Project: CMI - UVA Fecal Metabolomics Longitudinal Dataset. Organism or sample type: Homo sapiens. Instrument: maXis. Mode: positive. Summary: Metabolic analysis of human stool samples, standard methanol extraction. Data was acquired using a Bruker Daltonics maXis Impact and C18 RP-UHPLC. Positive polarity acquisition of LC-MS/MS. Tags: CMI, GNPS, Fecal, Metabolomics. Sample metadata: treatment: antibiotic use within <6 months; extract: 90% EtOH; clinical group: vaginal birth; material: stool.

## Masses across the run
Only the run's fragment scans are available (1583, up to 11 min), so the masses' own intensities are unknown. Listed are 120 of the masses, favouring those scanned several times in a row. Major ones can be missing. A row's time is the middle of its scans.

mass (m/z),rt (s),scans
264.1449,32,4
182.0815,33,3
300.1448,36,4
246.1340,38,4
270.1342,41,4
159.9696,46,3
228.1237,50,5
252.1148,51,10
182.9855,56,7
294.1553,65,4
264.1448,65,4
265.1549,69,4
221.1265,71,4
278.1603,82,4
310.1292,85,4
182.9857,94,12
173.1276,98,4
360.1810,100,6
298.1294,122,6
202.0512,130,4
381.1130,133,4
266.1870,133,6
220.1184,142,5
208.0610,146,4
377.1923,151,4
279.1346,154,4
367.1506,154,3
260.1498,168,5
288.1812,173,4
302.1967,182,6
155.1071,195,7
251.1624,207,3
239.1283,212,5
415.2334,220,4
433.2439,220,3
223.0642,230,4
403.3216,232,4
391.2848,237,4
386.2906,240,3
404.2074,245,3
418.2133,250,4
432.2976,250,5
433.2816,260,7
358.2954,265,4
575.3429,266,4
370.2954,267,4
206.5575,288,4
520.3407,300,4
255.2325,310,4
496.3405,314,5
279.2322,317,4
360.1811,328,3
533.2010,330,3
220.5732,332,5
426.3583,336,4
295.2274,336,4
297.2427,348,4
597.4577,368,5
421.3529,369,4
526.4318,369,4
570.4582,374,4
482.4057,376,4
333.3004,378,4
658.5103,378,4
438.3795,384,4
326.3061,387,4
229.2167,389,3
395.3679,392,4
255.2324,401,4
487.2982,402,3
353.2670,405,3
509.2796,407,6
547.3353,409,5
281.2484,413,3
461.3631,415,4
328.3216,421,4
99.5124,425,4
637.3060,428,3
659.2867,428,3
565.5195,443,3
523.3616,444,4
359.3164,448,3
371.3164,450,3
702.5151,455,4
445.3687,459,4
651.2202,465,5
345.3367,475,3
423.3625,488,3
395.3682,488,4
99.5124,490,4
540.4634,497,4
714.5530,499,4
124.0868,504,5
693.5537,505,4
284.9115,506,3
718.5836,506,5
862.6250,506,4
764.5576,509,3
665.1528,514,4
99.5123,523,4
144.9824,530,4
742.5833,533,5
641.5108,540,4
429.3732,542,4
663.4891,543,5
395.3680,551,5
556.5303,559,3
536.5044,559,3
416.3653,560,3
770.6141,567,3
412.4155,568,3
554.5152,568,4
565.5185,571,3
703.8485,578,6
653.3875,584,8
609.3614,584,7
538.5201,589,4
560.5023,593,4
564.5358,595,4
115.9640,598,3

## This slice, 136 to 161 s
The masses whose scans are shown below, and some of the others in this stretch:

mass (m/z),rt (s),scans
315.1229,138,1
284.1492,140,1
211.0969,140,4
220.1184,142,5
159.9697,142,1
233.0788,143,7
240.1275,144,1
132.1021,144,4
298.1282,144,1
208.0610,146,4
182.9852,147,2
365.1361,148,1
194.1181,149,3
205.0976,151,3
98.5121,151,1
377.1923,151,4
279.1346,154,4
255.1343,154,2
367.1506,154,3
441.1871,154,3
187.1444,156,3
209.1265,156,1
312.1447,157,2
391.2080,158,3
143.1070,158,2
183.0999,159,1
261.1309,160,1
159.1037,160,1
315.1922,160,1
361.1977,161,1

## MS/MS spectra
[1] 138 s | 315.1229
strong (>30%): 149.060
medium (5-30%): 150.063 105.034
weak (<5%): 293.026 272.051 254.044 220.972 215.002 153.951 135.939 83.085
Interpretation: Tentatively Diethylene glycol dibenzoate, O=C(OCCOCCOC(=O)c1ccccc1)c1ccccc1 (C18H18O5, [M+H]+). Another ion of the same compound would help confirm this.

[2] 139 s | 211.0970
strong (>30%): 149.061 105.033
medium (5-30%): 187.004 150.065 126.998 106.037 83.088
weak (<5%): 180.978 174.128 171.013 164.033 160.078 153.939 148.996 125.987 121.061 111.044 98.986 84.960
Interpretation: Likely 2-(2-Hydroxyethoxy)ethyl benzoate, O=C(OCCOCCO)c1ccccc1 (C11H14O4, [M+H]+). Likely class: Benzene and substituted derivatives. A better scan would help confirm this.
Chance of each structure for C11H14O4 [M+H]+:
- 2-(2-Hydroxyethoxy)ethyl benzoate, O=C(OCCOCCO)c1ccccc1 (77%)
- something else (23%)

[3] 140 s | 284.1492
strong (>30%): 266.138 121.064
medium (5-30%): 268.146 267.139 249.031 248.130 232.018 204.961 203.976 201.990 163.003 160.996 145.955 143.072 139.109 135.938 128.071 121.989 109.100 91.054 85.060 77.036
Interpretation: Precursor loses H2O to 266.138. Best ion formula, uncertain: C14H22NO5+.

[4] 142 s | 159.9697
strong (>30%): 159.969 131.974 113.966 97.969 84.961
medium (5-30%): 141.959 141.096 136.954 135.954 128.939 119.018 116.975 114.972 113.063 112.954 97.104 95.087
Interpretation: Reads as inorganic or metal-containing ion.

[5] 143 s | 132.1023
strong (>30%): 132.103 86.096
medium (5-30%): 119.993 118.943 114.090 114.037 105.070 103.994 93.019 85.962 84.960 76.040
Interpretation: Precursor loses CH2O2 to 86.096. Likely formula C6H13NO2 ([M+H]+, ion C6H14NO2+). Likely class: Carboxylic acids and derivatives. A better scan would help confirm this.
Chance of each structure for C6H13NO2 [M+H]+:
- Leucine, CC(C)CC(N)C(=O)O (31%)
- Isoleucine, CCC(C)C(N)C(=O)O (4%)
- something else (65%)

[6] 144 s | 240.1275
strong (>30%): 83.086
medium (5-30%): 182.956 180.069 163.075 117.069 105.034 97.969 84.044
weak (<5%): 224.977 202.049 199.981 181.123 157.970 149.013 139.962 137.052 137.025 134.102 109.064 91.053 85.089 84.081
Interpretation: By mass alone: 83.086 C6H11+. No confident formula. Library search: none.

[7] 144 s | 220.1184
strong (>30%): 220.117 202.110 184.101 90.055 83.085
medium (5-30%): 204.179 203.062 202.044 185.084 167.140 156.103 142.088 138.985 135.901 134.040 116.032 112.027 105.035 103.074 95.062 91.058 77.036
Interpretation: Precursor loses CH2O2 + H2O to 156.103. Tentatively pantothenic acid, CC(C)(CO)C(O)C(=O)NCCC(=O)O (C9H17NO5, [M+H]+).

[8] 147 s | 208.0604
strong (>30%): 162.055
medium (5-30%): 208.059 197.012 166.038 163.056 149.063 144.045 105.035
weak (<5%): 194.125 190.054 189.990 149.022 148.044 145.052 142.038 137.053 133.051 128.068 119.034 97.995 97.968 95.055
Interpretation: Precursor loses CH2O2 to 162.055, CH2O2 + H2O to 144.045. Best ion formula, uncertain: C10H10NO4+.
Chance of each structure for C10H9NO4 [M+H]+:
- JS-1, O=C(O)C1Cc2cc(O)c(O)cc2C=N1 (10%)
- 2,3-dihydro-1H-indole-2,7-dicarboxylic acid, O=C(O)c1cccc2c1NC(C(=O)O)C2 (4%)
- O=C1NC(C(=O)O)Cc2ccc(O)cc21 (3%)
- something else (83%)

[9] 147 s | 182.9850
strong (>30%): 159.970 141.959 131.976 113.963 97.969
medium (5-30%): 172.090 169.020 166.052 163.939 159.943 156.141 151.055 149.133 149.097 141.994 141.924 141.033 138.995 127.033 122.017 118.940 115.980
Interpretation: Reads as inorganic or metal-containing ion. A better scan would help confirm this.

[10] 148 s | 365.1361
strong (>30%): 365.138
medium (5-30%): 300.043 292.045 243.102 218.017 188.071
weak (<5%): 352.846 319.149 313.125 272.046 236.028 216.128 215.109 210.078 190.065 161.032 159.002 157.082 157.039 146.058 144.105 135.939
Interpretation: Best ion formula, uncertain: C20H22NaO5+. A better scan would help confirm this.

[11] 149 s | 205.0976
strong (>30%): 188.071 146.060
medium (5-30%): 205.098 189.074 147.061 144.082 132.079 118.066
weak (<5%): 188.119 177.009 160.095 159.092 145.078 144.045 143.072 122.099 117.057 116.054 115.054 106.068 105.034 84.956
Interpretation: Precursor loses NH3 to 188.071. Likely formula C11H12N2O2 ([M+H]+, ion C11H13N2O2+). A better scan would help confirm this.
Chance of each structure for C11H12N2O2 [M+H]+:
- Tryptophan, NC(Cc1c[nH]c2ccccc12)C(=O)O (23%)
- 2-(1H-indol-3-ylmethylamino)acetic acid, O=C(O)CNCc1c[nH]c2ccccc12 (4%)
- something else (73%)

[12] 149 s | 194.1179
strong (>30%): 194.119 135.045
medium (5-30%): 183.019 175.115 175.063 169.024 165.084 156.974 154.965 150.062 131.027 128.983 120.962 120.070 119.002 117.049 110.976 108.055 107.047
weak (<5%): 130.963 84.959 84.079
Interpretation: Precursor loses C3H9N to 135.045. No confident formula. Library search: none.

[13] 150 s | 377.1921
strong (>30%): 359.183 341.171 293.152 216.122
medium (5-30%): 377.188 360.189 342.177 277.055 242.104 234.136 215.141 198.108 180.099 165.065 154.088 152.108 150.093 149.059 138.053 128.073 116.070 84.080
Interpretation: Precursor loses 2 H2O to 341.171. Best ion formula, uncertain: C16H29N2O8+. A better scan would help confirm this.

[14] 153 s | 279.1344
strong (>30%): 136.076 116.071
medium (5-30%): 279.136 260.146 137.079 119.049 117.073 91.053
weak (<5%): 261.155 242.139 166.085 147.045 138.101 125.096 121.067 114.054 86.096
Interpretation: [M+H]+, C14H18N2O4, NC(Cc1ccc(O)cc1)C(=O)N1CCCC1C(=O)O, tyrosyl-proline [level 2] A positional isomer or stereoisomer could give the same spectrum. Belongs to Organic acids and derivatives > Carboxylic acids and derivatives.

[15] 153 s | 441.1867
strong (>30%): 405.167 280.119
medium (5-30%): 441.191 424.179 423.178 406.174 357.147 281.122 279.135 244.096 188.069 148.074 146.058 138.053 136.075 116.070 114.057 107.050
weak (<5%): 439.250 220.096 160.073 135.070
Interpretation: Likely formula C20H28N2O9 ([M+H]+, ion C20H29N2O9+). Likely class: Carboxylic acids and derivatives.
Chance of each structure for C20H28N2O9 [M+H]+:
- O=C(CNC(Cc1ccc(O)cc1)C(=O)N1CCCC1C(=O)O)C(O)C(O)C(O)CO (in silico) (7%)
- O=C(O)C1CCCN1C(=O)C(Cc1ccc(O)cc1)NCC1(O)OC(CO)C(O)C1O (in silico) (6%)
- something else (87%)

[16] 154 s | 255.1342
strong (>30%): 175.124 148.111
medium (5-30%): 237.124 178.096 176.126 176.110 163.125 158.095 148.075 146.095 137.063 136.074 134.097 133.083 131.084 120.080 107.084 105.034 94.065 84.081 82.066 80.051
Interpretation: Tentatively pyrraline, NC(CCCCn1c(C=O)ccc1CO)C(=O)O (C12H18N2O4, [M+H]+). Likely class: Carboxylic acids and derivatives.
Chance of each structure for C12H18N2O4 [M+H]+:
- pyrraline, NC(CCCCn1c(C=O)ccc1CO)C(=O)O (60%)
- something else (40%)

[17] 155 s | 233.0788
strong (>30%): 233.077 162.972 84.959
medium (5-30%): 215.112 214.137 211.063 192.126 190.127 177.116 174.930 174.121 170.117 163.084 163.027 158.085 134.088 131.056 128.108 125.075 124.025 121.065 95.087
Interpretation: By mass alone: 121.065 C8H9O+. No confident formula. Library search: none.

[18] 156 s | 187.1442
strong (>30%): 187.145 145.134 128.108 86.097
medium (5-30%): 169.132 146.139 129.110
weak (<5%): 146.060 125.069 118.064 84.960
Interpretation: C9H18N2O2, seen as [M+H]+; assigned to N-(5-acetamidopentyl)acetamide, CC(=O)NCCCCCNC(C)=O. Likely class: Carboxylic acids and derivatives.
Chance of each structure for C9H18N2O2 [M+H]+:
- N-(5-acetamidopentyl)acetamide, CC(=O)NCCCCCNC(C)=O (98%)
- something else (2%)

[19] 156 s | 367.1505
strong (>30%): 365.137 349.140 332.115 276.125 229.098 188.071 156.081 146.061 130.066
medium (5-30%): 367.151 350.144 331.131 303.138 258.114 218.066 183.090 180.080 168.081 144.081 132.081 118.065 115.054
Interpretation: Precursor loses H2O to 349.140. [M+H]+ of C17H22N2O7; probably 1-beta-D-Glucopyranosyl-L-tryptophan, NC(Cc1cn(C2OC(CO)C(O)C(O)C2O)c2ccccc12)C(=O)O or a near isomer.

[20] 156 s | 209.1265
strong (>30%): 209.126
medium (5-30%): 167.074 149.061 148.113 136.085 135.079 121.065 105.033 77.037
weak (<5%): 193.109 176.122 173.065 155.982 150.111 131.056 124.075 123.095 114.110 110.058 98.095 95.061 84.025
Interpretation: Elutes with scan 18, and together they fit one molecule, C9H18N2O2, as [M+H]+ there and [M+Na]+ here. The ion is then C9H18N2NaO2+.

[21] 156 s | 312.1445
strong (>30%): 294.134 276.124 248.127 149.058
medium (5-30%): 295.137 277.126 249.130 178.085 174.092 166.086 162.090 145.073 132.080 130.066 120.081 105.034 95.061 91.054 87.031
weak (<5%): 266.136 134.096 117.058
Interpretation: Likely formula C15H21NO6 ([M+H]+, ion C15H22NO6+).
Chance of each structure for C15H21NO6 [M+H]+:
- CC1OC(O)(CNC(Cc2ccccc2)C(=O)O)C(O)C1O (in silico) (13%)
- something else (87%)

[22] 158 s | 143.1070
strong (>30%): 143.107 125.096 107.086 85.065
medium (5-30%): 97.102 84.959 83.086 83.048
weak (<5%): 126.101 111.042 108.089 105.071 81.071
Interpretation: Precursor loses H2O to 125.096, 2 H2O to 107.086, CH2O2 to 97.102, C2H4O2 to 83.086. Likely formula C8H14O2 ([M+H]+, ion C8H15O2+).

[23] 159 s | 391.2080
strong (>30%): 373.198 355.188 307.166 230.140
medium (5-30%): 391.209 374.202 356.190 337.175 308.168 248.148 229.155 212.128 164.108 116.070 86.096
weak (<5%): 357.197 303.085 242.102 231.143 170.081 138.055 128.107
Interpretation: Likely formula C17H30N2O8 ([M+H]+, ion C17H31N2O8+). Likely class: Carboxylic acids and derivatives.
Chance of each structure for C17H30N2O8 [M+H]+:
- CC(C)CC(NCC(=O)C(O)C(O)C(O)CO)C(=O)N1CCCC1C(=O)O (in silico) (17%)
- CCC(C)C(NCC(=O)C(O)C(O)C(O)CO)C(=O)N1CCCC1C(=O)O (in silico) (3%)
- something else (80%)

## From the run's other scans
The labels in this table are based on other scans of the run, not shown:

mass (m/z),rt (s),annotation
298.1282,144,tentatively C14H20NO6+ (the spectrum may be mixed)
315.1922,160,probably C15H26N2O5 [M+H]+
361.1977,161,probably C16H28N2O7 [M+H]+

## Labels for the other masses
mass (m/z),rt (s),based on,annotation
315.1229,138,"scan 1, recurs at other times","tentatively Diethylene glycol dibenzoate, C18H18O5 [M+H]+, usually a lab contaminant (perhaps background, or a peak's tail)"
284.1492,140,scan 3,tentatively C14H22NO5+
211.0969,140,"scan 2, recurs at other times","likely 2-(2-Hydroxyethoxy)ethyl benzoate, C11H14O4 [M+H]+, usually a lab contaminant (perhaps background, or a peak's tail)"
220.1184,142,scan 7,"tentatively pantothenic acid, C9H17NO5 [M+H]+"
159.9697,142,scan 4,probably an inorganic or metal-containing ion
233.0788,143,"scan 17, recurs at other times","unknown (perhaps background, or a peak's tail)"
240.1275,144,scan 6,unknown
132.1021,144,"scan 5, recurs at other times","probably C6H13NO2 [M+H]+ (perhaps background, or a peak's tail)"
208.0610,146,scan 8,tentatively C10H10NO4+
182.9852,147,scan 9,probably an inorganic or metal-containing ion
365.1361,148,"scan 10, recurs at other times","tentatively C20H22NaO5+ (perhaps background, or a peak's tail)"
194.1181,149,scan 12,unknown
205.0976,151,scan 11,probably C11H12N2O2 [M+H]+
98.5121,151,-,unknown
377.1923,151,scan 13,tentatively C16H29N2O8+
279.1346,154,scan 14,"putatively tyrosyl-proline, C14H18N2O4 [M+H]+"
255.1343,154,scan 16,"tentatively pyrraline, C12H18N2O4 [M+H]+"
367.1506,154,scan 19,"likely 1-beta-D-Glucopyranosyl-L-tryptophan or an isomer, C17H22N2O7 [M+H]+"
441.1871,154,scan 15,probably C20H28N2O9 [M+H]+
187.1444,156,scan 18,"N-(5-acetamidopentyl)acetamide, C9H18N2O2 [M+H]+"
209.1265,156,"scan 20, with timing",probably [M+Na]+ of the molecule that gives 187.1444 (N-(5-acetamidopentyl)acetamide)
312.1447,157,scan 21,probably C15H21NO6 [M+H]+
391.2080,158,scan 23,probably C17H30N2O8 [M+H]+
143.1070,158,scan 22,probably C8H14O2 [M+H]+
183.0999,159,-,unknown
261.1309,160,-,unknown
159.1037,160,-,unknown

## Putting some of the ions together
- At 156 s, 2 masses probably come from one molecule, N-(5-acetamidopentyl)acetamide (C9H18N2O2): 187.1444 [M+H]+ and 209.1265 [M+Na]+.